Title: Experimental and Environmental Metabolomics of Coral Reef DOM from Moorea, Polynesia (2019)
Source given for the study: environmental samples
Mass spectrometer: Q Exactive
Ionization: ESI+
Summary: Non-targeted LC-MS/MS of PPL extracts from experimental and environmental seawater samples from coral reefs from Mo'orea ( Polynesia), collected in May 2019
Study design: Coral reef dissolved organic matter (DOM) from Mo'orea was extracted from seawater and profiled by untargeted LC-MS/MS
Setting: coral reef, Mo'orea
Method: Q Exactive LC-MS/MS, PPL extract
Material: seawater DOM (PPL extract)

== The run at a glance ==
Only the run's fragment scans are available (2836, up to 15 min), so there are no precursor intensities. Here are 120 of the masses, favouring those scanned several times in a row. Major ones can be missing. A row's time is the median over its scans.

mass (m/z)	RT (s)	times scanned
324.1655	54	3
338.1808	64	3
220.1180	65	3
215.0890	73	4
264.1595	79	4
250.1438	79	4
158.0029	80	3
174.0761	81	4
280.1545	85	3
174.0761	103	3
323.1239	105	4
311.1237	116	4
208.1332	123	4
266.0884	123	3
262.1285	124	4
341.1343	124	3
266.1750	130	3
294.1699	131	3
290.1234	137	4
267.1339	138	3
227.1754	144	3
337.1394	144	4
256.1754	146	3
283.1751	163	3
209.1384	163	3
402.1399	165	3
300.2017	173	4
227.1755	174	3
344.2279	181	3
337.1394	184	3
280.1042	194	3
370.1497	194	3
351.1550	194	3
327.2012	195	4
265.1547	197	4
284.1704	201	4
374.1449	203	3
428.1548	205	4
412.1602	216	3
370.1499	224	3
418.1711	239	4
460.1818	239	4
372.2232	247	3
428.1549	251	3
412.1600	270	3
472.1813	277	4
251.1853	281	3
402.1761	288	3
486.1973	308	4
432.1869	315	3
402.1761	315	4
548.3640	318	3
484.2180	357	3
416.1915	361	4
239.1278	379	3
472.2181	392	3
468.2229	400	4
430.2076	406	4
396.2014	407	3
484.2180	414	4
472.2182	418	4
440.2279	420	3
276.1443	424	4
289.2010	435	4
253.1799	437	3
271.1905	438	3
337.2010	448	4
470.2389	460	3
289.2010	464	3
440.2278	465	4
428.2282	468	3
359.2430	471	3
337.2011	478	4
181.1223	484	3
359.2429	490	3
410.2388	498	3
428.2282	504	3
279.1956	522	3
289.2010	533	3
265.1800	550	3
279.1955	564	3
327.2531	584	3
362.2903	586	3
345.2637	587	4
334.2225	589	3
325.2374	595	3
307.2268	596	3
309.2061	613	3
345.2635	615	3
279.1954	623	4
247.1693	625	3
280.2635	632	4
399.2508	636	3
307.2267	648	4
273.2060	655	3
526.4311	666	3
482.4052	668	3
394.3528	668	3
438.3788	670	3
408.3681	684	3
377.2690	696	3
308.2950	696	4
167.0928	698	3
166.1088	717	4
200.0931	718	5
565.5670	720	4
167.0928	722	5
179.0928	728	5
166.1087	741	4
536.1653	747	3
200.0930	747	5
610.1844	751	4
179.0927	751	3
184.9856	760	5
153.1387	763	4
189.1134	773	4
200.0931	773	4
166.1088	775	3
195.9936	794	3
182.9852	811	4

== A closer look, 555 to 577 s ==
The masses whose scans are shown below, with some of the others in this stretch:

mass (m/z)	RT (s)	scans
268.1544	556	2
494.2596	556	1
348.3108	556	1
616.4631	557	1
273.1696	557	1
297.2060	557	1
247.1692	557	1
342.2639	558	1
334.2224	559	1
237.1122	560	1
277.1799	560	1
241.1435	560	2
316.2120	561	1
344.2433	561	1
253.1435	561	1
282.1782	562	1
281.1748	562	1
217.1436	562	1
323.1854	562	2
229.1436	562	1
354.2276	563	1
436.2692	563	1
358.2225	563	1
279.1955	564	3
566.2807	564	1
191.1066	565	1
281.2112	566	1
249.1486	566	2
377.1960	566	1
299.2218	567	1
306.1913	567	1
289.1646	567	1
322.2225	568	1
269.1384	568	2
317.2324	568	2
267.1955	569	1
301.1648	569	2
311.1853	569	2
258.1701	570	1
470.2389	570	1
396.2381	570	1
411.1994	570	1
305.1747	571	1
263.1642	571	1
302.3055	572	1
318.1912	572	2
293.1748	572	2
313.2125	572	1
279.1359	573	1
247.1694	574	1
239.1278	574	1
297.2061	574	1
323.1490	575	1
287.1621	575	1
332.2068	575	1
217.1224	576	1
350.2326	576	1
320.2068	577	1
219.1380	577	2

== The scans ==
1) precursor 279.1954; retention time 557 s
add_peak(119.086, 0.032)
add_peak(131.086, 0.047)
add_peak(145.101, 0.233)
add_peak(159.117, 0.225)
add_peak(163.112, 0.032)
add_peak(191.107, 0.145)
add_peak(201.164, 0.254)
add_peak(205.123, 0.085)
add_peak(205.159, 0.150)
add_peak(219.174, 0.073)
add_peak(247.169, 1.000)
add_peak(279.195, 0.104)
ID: The ion is C17H27O3+. Confidence 1.00.
Peak formulas, by exact mass: 279.195 C17H27O3+ (precursor) | 247.169 C16H23O2+ (loss of CH4O) | 219.174 C15H23O+ (loss of C2H4O2) | 205.159 C14H21O+ (loss of C3H6O2) | 205.123 C13H17O2+ (loss of C4H10O) | 201.164 C15H21+ (loss of C2H6O3) | 191.107 C12H15O2+ (loss of C5H12O) | 159.117 C12H15+ | 145.101 C11H13+ | 131.086 C10H11+

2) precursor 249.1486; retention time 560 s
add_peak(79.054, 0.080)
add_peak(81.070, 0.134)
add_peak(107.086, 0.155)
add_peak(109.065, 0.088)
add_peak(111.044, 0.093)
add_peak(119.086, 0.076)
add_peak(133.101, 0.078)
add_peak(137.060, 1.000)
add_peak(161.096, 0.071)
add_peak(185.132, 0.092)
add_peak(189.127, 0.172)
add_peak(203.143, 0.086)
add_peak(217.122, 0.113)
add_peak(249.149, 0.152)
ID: The ion is C15H21O3+. Confidence 1.00.
Peak formulas, by exact mass: 249.149 C15H21O3+ (precursor) | 217.122 C14H17O2+ (loss of CH4O) | 203.143 C14H19O+ (loss of CH2O2) | 189.127 C13H17O+ (loss of C2H4O2) | 185.132 C14H17+ (loss of CH2O2 + H2O) | 161.096 C11H13O+ (loss of C4H8O2) | 137.060 C8H9O2+ | 133.101 C10H13+ | 119.086 C9H11+ | 111.044 C6H7O2+ | 109.065 C7H9O+ | 107.086 C8H11+ | 81.070 C6H9+ | 79.054 C6H7+

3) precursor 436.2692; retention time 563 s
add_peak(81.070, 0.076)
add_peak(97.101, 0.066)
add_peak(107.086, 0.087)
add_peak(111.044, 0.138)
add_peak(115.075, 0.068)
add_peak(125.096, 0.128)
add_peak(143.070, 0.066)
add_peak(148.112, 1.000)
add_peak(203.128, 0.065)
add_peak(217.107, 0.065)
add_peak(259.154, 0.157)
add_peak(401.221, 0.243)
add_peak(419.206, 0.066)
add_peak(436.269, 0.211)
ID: Ion formula probably C24H38NO6+. Another ion of the same compound would help confirm this. Confidence 0.77.
Peak formulas, by exact mass: 436.269 C24H38NO6+ (precursor) | 259.154 C13H23O5+ | 217.107 C10H17O5+ | 203.128 C10H19O4+ | 148.112 C10H14N+ | 143.070 C7H11O3+ | 125.096 C8H13O+ | 115.075 C6H11O2+ | 111.044 C6H7O2+ | 107.086 C8H11+ | 97.101 C7H13+ | 81.070 C6H9+

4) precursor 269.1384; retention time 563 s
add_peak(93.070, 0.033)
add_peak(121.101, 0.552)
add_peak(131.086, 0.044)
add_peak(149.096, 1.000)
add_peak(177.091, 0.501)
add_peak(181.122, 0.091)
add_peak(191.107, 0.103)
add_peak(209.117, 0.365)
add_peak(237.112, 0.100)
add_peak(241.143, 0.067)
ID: The ion is C14H21O5+. Confidence 1.00.
Peak formulas, by exact mass: 241.143 C13H21O4+ (loss of CO) | 237.112 C13H17O4+ (loss of CH4O) | 209.117 C12H17O3+ (loss of C2H4O2) | 191.107 C12H15O2+ (loss of C2H6O3) | 181.122 C11H17O2+ (loss of C3H4O3) | 177.091 C11H13O2+ (loss of C3H8O3) | 149.096 C10H13O+ | 131.086 C10H11+ | 121.101 C9H13+

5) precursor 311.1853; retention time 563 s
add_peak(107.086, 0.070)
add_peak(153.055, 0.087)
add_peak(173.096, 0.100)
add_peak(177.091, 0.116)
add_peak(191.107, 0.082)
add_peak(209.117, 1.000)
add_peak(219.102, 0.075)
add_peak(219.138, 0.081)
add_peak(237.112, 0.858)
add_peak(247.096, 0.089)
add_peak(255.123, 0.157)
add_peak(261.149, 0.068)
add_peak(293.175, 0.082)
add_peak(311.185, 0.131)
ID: Ion C17H27O5+, likely [M+H]+ of C17H26O5; structure open. Confidence 0.83.
Peak formulas, by exact mass: 311.185 C17H27O5+ (precursor) | 293.175 C17H25O4+ (loss of H2O) | 261.149 C16H21O3+ | 255.123 C13H19O5+ (loss of C4H8) | 237.112 C13H17O4+ (loss of C4H10O) | 219.138 C14H19O2+ (loss of C3H8O3) | 209.117 C12H17O3+ | 191.107 C12H15O2+ | 177.091 C11H13O2+ | 153.055 C8H9O3+ | 107.086 C8H11+

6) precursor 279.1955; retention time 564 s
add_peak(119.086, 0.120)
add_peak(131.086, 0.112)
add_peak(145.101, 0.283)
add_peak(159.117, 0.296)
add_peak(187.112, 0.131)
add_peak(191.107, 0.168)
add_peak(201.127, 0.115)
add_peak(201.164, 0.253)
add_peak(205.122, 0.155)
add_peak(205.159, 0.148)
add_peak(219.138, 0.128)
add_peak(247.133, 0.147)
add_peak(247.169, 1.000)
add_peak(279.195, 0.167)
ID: The ion is C17H27O3+. Confidence 1.00.
Peak formulas, by exact mass: 279.195 C17H27O3+ (precursor) | 247.169 C16H23O2+ (loss of CH4O) | 219.138 C14H19O2+ (loss of C3H8O) | 205.159 C14H21O+ (loss of C3H6O2) | 205.122 C13H17O2+ (loss of C4H10O) | 201.164 C15H21+ (loss of C2H6O3) | 201.127 C14H17O+ | 191.107 C12H15O2+ (loss of C5H12O) | 159.117 C12H15+ | 145.101 C11H13+ | 131.086 C10H11+ | 119.086 C9H11+

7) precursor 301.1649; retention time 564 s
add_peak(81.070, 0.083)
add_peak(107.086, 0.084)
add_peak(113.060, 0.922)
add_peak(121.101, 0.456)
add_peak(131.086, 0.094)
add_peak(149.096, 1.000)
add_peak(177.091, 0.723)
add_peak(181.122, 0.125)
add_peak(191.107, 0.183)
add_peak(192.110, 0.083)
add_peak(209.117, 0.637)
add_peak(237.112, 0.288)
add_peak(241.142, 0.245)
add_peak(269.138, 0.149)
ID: Ion C15H25O6+, likely [M+H]+ of C15H24O6; structure open. Confidence 0.93.
Peak formulas, by exact mass: 269.138 C14H21O5+ (loss of CH4O) | 237.112 C13H17O4+ | 209.117 C12H17O3+ (loss of C3H8O3) | 191.107 C12H15O2+ | 181.122 C11H17O2+ | 149.096 C10H13O+ | 131.086 C10H11+ | 121.101 C9H13+ | 113.060 C6H9O2+ | 107.086 C8H11+ | 81.070 C6H9+

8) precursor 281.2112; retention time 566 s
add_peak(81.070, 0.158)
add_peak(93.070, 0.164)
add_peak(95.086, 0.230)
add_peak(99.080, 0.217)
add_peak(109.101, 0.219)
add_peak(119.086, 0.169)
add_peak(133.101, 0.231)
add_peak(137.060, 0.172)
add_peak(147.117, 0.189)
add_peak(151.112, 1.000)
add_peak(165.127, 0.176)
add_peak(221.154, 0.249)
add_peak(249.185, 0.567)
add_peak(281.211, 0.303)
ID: Ion C17H29O3+, likely [M+H]+ of C17H28O3; structure open. Confidence 0.86.
Peak formulas, by exact mass: 281.211 C17H29O3+ (precursor) | 249.185 C16H25O2+ (loss of CH4O) | 221.154 C14H21O2+ (loss of C3H8O) | 165.127 C11H17O+ | 151.112 C10H15O+ | 147.117 C11H15+ | 137.060 C8H9O2+ | 133.101 C10H13+ | 119.086 C9H11+ | 109.101 C8H13+ | 99.080 C6H11O+ | 95.086 C7H11+ | 93.070 C7H9+ | 81.070 C6H9+

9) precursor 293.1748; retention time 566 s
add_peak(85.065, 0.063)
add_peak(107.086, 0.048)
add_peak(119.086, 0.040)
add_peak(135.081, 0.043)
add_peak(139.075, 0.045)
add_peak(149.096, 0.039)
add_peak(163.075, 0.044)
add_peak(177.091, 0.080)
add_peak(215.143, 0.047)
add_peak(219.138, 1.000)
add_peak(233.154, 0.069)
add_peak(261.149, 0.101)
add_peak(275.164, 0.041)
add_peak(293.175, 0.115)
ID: Comes out with scan 5, and together they fit one molecule, C17H26O5, as [M+H]+ there and [M+H-H2O]+ here. So this ion is probably C17H25O4+.
Peak formulas, by exact mass: 293.175 C17H25O4+ (precursor) | 275.164 C17H23O3+ (loss of H2O) | 261.149 C16H21O3+ (loss of CH4O) | 233.154 C15H21O2+ (loss of C2H4O2) | 219.138 C14H19O2+ (loss of C3H6O2) | 215.143 C15H19O+ (loss of C2H6O3) | 177.091 C11H13O2+ | 163.075 C10H11O2+ | 139.075 C8H11O2+ | 135.081 C9H11O+ | 107.086 C8H11+ | 85.065 C5H9O+

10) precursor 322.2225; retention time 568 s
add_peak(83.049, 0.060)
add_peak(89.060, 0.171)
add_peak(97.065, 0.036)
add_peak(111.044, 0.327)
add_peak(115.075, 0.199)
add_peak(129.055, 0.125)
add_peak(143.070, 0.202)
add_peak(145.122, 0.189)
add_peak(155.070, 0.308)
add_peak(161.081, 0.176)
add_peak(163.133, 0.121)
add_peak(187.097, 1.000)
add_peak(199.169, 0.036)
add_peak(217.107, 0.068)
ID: The ion is C15H32NO6+. Confidence 1.00.
Peak formulas, by exact mass: 163.133 C8H19O3+ | 161.081 C7H13O4+ | 155.070 C8H11O3+ | 145.122 C8H17O2+ | 143.070 C7H11O3+ | 129.055 C6H9O3+ | 115.075 C6H11O2+ | 111.044 C6H7O2+ | 89.060 C4H9O2+ | 83.049 C5H7O+

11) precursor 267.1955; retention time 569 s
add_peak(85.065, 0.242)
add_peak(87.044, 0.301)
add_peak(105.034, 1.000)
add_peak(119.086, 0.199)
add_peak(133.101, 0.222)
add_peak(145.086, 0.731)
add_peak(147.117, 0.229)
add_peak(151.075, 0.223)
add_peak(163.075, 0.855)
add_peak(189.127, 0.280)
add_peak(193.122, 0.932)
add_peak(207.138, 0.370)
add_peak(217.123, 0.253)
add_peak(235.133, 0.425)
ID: Ion C16H27O3+, likely [M+H]+ of C16H26O3; structure open. Confidence 0.83.
Peak formulas, by exact mass: 207.138 C13H19O2+ (loss of C3H8O) | 193.122 C12H17O2+ (loss of C4H10O) | 189.127 C13H17O+ | 151.075 C9H11O2+ | 147.117 C11H15+ | 145.086 C7H13O3+ | 133.101 C10H13+ | 119.086 C9H11+ | 105.034 C7H5O+ | 87.044 C4H7O2+ | 85.065 C5H9O+

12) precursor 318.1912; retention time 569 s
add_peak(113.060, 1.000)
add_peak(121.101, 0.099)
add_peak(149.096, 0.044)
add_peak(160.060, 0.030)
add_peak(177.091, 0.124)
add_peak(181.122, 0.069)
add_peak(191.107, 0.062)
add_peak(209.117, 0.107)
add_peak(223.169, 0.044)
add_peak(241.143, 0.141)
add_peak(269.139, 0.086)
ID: Elutes with scan 7, and the two masses fit one molecule, C15H24O6, as [M+H]+ there and [M+NH4]+ here. So this ion is probably C15H28NO6+.
Peak formulas, by exact mass: 269.139 C14H21O5+ | 241.143 C13H21O4+ (loss of C2H7NO2) | 223.169 C14H23O2+ (loss of CH5NO4) | 209.117 C12H17O3+ | 191.107 C12H15O2+ | 181.122 C11H17O2+ | 149.096 C10H13O+ | 121.101 C9H13+ | 113.060 C6H9O2+
Structure candidates for C15H24O6 [M+NH4]+, most likely first: 2-[2-(2-prop-2-enoyloxypropoxy)propoxy]propyl prop-2-enoate, C=CC(=O)OCC(C)OCC(C)OCC(C)OC(=O)C=C 0.07 | C=C(C)C(=O)OCCOCCCOCCOC(=O)C(=C)C 0.04 | not listed 0.89

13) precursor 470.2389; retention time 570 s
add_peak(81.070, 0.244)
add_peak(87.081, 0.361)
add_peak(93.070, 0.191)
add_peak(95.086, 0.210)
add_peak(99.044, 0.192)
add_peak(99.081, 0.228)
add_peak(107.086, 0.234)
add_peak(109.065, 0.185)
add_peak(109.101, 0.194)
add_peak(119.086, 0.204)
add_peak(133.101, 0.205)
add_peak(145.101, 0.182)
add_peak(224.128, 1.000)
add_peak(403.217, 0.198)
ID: The ion is C23H36NO9+. A better scan would help confirm this. Confidence 0.95.
Peak formulas, by exact mass: 224.128 C12H18NO3+ | 145.101 C11H13+ | 133.101 C10H13+ | 119.086 C9H11+ | 109.101 C8H13+ | 109.065 C7H9O+ | 107.086 C8H11+ | 99.081 C6H11O+ | 99.044 C5H7O2+ | 95.086 C7H11+ | 93.070 C7H9+ | 87.081 C5H11O+ | 81.070 C6H9+

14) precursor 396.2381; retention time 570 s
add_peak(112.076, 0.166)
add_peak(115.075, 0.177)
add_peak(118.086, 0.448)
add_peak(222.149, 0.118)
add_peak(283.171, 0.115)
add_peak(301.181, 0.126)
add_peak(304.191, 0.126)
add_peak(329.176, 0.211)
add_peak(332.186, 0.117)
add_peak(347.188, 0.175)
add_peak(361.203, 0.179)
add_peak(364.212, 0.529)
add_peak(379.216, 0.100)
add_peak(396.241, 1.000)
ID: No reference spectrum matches. Formula candidates: C21H34NO6+, score 0.35. Precursor loses CH4O to 364.212. Small ions: 118.086 C5H12NO2+, 115.075 C6H11O2+, 112.076 C6H10NO+.

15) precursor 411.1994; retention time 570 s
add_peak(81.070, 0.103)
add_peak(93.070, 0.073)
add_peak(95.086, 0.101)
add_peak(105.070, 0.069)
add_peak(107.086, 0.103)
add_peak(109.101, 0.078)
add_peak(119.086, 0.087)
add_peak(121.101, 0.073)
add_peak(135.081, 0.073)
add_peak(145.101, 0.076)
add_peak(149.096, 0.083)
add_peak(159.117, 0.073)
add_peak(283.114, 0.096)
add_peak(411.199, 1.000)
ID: Ion formula probably C19H32NaO8+. Another ion of the same compound would help confirm this. Confidence 0.60.
Peak formulas, by exact mass: 411.199 C19H32NaO8+ (precursor) | 159.117 C12H15+ | 149.096 C10H13O+ | 145.101 C11H13+ | 135.081 C9H11O+ | 121.101 C9H13+ | 119.086 C9H11+ | 109.101 C8H13+ | 107.086 C8H11+ | 105.070 C8H9+ | 95.086 C7H11+ | 93.070 C7H9+ | 81.070 C6H9+

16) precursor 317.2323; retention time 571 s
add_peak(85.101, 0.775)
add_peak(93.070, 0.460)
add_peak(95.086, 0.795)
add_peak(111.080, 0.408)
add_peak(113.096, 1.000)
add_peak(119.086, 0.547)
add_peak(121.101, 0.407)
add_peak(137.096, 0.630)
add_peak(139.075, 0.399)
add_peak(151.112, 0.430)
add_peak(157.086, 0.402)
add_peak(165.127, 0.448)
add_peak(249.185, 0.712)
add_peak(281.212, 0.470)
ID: Ion C17H33O5+, likely [M+H]+ of C17H32O5; structure open. Confidence 0.95.
Peak formulas, by exact mass: 281.212 C17H29O3+ (loss of 2 H2O) | 249.185 C16H25O2+ | 165.127 C11H17O+ | 157.086 C8H13O3+ | 151.112 C10H15O+ | 139.075 C8H11O2+ | 137.096 C9H13O+ | 121.101 C9H13+ | 119.086 C9H11+ | 113.096 C7H13O+ | 111.080 C7H11O+ | 95.086 C7H11+ | 93.070 C7H9+ | 85.101 C6H13+

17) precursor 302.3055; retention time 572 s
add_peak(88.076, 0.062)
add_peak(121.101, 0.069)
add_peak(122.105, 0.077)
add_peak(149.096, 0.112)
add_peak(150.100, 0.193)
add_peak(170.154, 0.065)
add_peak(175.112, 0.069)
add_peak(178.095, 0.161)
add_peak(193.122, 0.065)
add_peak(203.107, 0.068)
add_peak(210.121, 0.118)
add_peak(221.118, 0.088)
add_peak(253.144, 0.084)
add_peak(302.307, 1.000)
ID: The ion is C18H40NO2+.

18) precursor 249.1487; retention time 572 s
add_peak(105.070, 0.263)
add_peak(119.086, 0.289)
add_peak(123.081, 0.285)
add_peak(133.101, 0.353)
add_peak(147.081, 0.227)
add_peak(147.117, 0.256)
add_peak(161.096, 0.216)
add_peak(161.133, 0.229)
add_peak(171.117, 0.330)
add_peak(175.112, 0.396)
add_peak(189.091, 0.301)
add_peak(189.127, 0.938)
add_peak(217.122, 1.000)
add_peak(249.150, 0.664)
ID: Level 3: related to the [M+H]+ ion of a known compound, CC1C(=O)OC2C1CCC1(C)C(=O)C(=O)C(O)C(C)C21, with -O2 (-31.9898 Da). That gives C15H20O3 ([M+H]+). The link is tentative.
Peak formulas, by exact mass: 249.150 C15H21O3+ (precursor) | 217.122 C14H17O2+ (loss of CH4O) | 189.127 C13H17O+ (loss of C2H4O2) | 189.091 C12H13O2+ (loss of C3H8O) | 175.112 C12H15O+ (loss of C3H6O2) | 171.117 C13H15+ (loss of C2H6O3) | 161.133 C12H17+ (loss of C3H4O3) | 161.096 C11H13O+ (loss of C4H8O2) | 147.117 C11H15+ | 147.081 C10H11O+ | 133.101 C10H13+ | 123.081 C8H11O+ | 119.086 C9H11+ | 105.070 C8H9+

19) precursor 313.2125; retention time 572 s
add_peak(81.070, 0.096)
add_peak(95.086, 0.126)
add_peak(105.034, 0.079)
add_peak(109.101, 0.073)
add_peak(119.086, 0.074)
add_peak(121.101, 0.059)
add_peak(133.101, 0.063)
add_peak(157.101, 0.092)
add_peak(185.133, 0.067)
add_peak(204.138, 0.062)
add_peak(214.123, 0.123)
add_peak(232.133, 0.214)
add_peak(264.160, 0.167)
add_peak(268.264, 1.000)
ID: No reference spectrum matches. No formula scored well. Small ions: 133.101 C10H13+, 121.101 C9H13+, 119.086 C9H11+, 109.101 C8H13+, 95.086 C7H11+, 81.070 C6H9+.

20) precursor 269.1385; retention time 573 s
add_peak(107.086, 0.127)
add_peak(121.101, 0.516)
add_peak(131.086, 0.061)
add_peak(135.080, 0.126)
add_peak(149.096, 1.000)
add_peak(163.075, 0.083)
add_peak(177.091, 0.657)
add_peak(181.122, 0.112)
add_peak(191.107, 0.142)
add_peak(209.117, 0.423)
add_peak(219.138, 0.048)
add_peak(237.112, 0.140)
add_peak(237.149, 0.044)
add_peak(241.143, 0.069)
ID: The ion is C14H21O5+. Confidence 1.00.
Peak formulas, by exact mass: 241.143 C13H21O4+ (loss of CO) | 237.112 C13H17O4+ (loss of CH4O) | 209.117 C12H17O3+ (loss of C2H4O2) | 191.107 C12H15O2+ (loss of C2H6O3) | 181.122 C11H17O2+ (loss of C3H4O3) | 177.091 C11H13O2+ (loss of C3H8O3) | 163.075 C10H11O2+ | 149.096 C10H13O+ | 135.080 C9H11O+ | 131.086 C10H11+ | 121.101 C9H13+ | 107.086 C8H11+

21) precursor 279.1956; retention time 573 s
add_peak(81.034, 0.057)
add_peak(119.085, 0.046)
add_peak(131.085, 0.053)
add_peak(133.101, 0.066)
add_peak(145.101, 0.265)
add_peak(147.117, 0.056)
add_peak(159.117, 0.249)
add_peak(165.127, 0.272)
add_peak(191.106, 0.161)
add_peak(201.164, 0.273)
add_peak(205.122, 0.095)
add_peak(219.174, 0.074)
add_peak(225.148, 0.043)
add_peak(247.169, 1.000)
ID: The ion is C17H27O3+. Confidence 1.00.
Peak formulas, by exact mass: 247.169 C16H23O2+ (loss of CH4O) | 225.148 C13H21O3+ (loss of C4H6) | 219.174 C15H23O+ (loss of C2H4O2) | 205.122 C13H17O2+ (loss of C4H10O) | 201.164 C15H21+ (loss of C2H6O3) | 191.106 C12H15O2+ (loss of C5H12O) | 165.127 C11H17O+ | 159.117 C12H15+ | 147.117 C11H15+ | 145.101 C11H13+ | 133.101 C10H13+ | 131.085 C10H11+ | 119.085 C9H11+ | 81.034 C5H5O+

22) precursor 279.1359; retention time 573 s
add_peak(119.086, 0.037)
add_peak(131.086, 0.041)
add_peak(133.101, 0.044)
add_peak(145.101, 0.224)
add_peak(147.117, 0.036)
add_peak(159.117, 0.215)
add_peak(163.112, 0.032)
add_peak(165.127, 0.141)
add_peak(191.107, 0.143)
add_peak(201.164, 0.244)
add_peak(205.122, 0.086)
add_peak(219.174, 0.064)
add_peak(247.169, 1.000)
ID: Ion formula probably C14H24KO3+. Another ion of the same compound would help confirm this. Much of the strong signal is not assigned to this ion.

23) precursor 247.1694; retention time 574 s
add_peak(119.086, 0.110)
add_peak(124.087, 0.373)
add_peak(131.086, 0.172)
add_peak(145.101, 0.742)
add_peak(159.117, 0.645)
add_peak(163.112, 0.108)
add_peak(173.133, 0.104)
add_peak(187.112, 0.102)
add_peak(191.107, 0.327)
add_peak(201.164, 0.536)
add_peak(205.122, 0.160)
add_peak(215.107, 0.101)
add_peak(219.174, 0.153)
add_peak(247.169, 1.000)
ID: The ion is C16H23O2+. Confidence 1.00.
Peak formulas, by exact mass: 247.169 C16H23O2+ (precursor) | 219.174 C15H23O+ (loss of CO) | 205.122 C13H17O2+ (loss of C3H6) | 201.164 C15H21+ (loss of CH2O2) | 191.107 C12H15O2+ (loss of C4H8) | 187.112 C13H15O+ (loss of C3H8O) | 173.133 C13H17+ (loss of C3H6O2) | 163.112 C11H15O+ (loss of C5H8O) | 159.117 C12H15+ (loss of C4H8O2) | 145.101 C11H13+ | 131.086 C10H11+ | 119.086 C9H11+

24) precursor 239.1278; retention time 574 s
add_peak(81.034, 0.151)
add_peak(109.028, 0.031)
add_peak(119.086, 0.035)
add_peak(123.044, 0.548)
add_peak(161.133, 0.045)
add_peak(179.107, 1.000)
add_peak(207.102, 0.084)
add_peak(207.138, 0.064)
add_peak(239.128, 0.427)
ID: Ion C13H19O4+, likely [M+H]+ of C13H18O4; structure open. Confidence 0.98.
Peak formulas, by exact mass: 239.128 C13H19O4+ (precursor) | 207.102 C12H15O3+ (loss of CH4O) | 179.107 C11H15O2+ (loss of C2H4O2) | 161.133 C12H17+ (loss of CH2O4) | 123.044 C7H7O2+ | 81.034 C5H5O+

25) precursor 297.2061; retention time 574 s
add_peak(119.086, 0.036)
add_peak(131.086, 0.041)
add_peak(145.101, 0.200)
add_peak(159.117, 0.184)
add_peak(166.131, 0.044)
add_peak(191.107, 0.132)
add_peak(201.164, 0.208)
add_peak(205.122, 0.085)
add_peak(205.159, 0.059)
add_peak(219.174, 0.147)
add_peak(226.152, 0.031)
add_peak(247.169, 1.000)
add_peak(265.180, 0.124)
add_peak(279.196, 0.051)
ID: The ion is C17H29O4+. Confidence 1.00.
Peak formulas, by exact mass: 279.196 C17H27O3+ (loss of H2O) | 265.180 C16H25O3+ (loss of CH4O) | 247.169 C16H23O2+ | 219.174 C15H23O+ (loss of C2H6O3) | 205.159 C14H21O+ (loss of C3H8O3) | 201.164 C15H21+ | 159.117 C12H15+ | 145.101 C11H13+ | 131.086 C10H11+

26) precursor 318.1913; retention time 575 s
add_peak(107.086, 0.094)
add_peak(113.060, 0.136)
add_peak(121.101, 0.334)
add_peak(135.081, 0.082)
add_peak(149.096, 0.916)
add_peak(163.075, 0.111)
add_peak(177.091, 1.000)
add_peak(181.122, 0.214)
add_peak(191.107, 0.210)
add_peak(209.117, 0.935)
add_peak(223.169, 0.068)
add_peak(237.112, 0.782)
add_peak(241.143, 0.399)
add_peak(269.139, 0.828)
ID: Elutes with scan 7, and the two masses fit one molecule, C15H24O6, as [M+H]+ there and [M+NH4]+ here. That would make the ion C15H28NO6+.
Peak formulas, by exact mass: 269.139 C14H21O5+ | 241.143 C13H21O4+ (loss of C2H7NO2) | 237.112 C13H17O4+ | 223.169 C14H23O2+ (loss of CH5NO4) | 209.117 C12H17O3+ | 191.107 C12H15O2+ | 181.122 C11H17O2+ | 163.075 C10H11O2+ | 149.096 C10H13O+ | 135.081 C9H11O+ | 121.101 C9H13+ | 113.060 C6H9O2+ | 107.086 C8H11+

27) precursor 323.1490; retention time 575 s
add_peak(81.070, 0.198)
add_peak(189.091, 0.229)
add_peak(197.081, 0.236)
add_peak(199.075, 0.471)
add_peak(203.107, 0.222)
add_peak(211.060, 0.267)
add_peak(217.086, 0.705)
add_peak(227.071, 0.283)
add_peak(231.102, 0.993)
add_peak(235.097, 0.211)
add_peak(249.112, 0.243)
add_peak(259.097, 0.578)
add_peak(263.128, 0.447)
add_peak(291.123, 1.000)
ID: Tentatively COC(=O)CCC(C)=CCC1=C(C)C(=O)C(OC)=C(OC)C1=O or a related isomer (C17H22O6, [M+H]+). Confidence 0.51.
Peak formulas, by exact mass: 291.123 C16H19O5+ (loss of CH4O) | 263.128 C15H19O4+ (loss of C2H4O2) | 259.097 C15H15O4+ | 249.112 C14H17O4+ (loss of C3H6O2) | 235.097 C13H15O4+ (loss of C4H8O2) | 231.102 C14H15O3+ (loss of C3H8O3) | 227.071 C14H11O3+ | 217.086 C13H13O3+ | 211.060 C10H11O5+ | 203.107 C13H15O2+ | 197.081 C10H13O4+ | 189.091 C12H13O2+ | 81.070 C6H9+
Structure candidates for C17H22O6 [M+H]+, most likely first: COC(=O)CCC(C)=CCC1=C(C)C(=O)C(OC)=C(OC)C1=O 0.35 | COC(=O)C1CCC(C2=C(C)C(=O)C(OC)=C(OC)C2=O)CC1 0.03 | not listed 0.62

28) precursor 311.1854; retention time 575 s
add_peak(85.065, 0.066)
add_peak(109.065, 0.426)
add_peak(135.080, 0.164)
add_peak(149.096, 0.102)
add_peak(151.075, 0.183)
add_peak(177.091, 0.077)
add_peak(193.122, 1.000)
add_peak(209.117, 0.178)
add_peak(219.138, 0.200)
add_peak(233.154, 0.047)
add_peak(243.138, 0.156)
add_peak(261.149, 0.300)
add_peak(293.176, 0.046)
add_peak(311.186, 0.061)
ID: The ion is C17H27O5+. Confidence 1.00.
Peak formulas, by exact mass: 311.186 C17H27O5+ (precursor) | 293.176 C17H25O4+ (loss of H2O) | 261.149 C16H21O3+ | 243.138 C16H19O2+ | 233.154 C15H21O2+ (loss of C2H6O3) | 219.138 C14H19O2+ (loss of C3H8O3) | 209.117 C12H17O3+ | 193.122 C12H17O2+ | 177.091 C11H13O2+ | 151.075 C9H11O2+ | 149.096 C10H13O+ | 135.080 C9H11O+ | 109.065 C7H9O+ | 85.065 C5H9O+

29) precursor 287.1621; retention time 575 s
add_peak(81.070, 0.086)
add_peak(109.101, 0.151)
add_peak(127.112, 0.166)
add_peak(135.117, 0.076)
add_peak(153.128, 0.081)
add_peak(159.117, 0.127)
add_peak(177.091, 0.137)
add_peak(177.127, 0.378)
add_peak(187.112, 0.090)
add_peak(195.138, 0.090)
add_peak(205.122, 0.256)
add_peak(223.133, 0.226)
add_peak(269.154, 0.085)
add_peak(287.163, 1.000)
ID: Ion formula probably C16H24NaO3+. Another ion of the same compound would help confirm this. Confidence 0.79.
Peak formulas, by exact mass: 287.163 C16H24NaO3+ (precursor) | 223.133 C13H19O3+ (loss of C3H5Na) | 205.122 C13H17O2+ (loss of C3H7NaO) | 195.138 C12H19O2+ (loss of C4H5NaO) | 187.112 C13H15O+ | 177.127 C12H17O+ | 177.091 C11H13O2+ | 159.117 C12H15+ | 153.128 C10H17O+ | 135.117 C10H15+ | 127.112 C8H15O+ | 109.101 C8H13+ | 81.070 C6H9+

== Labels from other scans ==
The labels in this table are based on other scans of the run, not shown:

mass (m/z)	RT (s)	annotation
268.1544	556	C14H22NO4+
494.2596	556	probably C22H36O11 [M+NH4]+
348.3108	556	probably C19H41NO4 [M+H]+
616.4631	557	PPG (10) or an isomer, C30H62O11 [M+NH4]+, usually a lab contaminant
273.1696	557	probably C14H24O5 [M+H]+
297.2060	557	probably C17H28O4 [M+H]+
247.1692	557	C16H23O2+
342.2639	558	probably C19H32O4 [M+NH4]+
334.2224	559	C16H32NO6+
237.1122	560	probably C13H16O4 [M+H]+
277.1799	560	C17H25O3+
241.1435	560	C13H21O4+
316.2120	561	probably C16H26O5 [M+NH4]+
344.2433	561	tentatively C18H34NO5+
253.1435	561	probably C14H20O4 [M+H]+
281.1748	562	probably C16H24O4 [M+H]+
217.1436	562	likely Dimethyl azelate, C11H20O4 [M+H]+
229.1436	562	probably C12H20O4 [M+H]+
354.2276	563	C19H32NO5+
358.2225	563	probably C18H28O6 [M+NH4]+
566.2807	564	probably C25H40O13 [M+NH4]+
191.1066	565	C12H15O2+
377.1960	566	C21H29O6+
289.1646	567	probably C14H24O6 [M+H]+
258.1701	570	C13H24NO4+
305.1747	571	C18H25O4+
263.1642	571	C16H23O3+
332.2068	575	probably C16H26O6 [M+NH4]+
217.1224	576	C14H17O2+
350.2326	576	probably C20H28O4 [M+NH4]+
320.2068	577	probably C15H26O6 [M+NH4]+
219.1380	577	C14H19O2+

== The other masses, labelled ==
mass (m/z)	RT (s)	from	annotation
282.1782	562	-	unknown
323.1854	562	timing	probably [M+H-H2O]+ of the molecule that gives 358.2225 (C18H28O6)
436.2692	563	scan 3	tentatively C24H38NO6+
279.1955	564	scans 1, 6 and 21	C17H27O3+
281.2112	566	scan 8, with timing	probably [M+H-2H2O]+ of the molecule that gives 317.2324 (C17H32O5)
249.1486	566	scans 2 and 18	probably C15H20O3 [M+H]+
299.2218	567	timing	probably [M+H-H2O]+ of the molecule that gives 317.2324 (C17H32O5)
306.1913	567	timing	probably [M+NH4]+ of the molecule that gives 289.1646 (C14H24O6)
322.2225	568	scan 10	C15H32NO6+
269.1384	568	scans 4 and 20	C14H21O5+
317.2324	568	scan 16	probably C17H32O5 [M+H]+
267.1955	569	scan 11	probably C16H26O3 [M+H]+
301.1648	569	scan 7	probably C15H24O6 [M+H]+
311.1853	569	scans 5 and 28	probably C17H26O5 [M+H]+
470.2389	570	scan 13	probably C23H36NO9+
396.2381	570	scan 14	unknown
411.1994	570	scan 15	tentatively C19H32NaO8+
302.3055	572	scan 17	probably C18H40NO2+
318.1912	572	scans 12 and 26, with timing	probably [M+NH4]+ of the molecule that gives 301.1648 (C15H24O6)
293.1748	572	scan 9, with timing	probably [M+H-H2O]+ of the molecule that gives 311.1853 (C17H26O5)
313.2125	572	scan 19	unknown
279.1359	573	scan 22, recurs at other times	tentatively C14H24KO3+ (the spectrum may be mixed) (perhaps background, or a peak's tail)
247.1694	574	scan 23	C16H23O2+
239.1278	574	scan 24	probably C13H18O4 [M+H]+
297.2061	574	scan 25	C17H29O4+
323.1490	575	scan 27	tentatively COC(=O)CCC(C)=CCC1=C(C)C(=O)C(OC)=C(OC)C1=O or an isomer, C17H22O6 [M+H]+
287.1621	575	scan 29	tentatively C16H24NaO3+

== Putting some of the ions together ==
- At 563 s, 2 masses probably come from one molecule, C18H28O6: 358.2225 [M+NH4]+ and 323.1854 [M+H-H2O]+.
- At 567 s, 2 masses probably come from one molecule, C14H24O6: 289.1646 [M+H]+ and 306.1913 [M+NH4]+.
- At 568 s, 3 masses probably come from one molecule, C17H32O5: 317.2324 [M+H]+, 299.2218 [M+H-H2O]+ and 281.2112 [M+H-2H2O]+.
- At 569 s, 2 masses probably come from one molecule, C15H24O6: 301.1648 [M+H]+ and 318.1912 [M+NH4]+.
- At 569 s, 2 masses probably come from one molecule, C17H26O5: 311.1853 [M+H]+ and 293.1748 [M+H-H2O]+.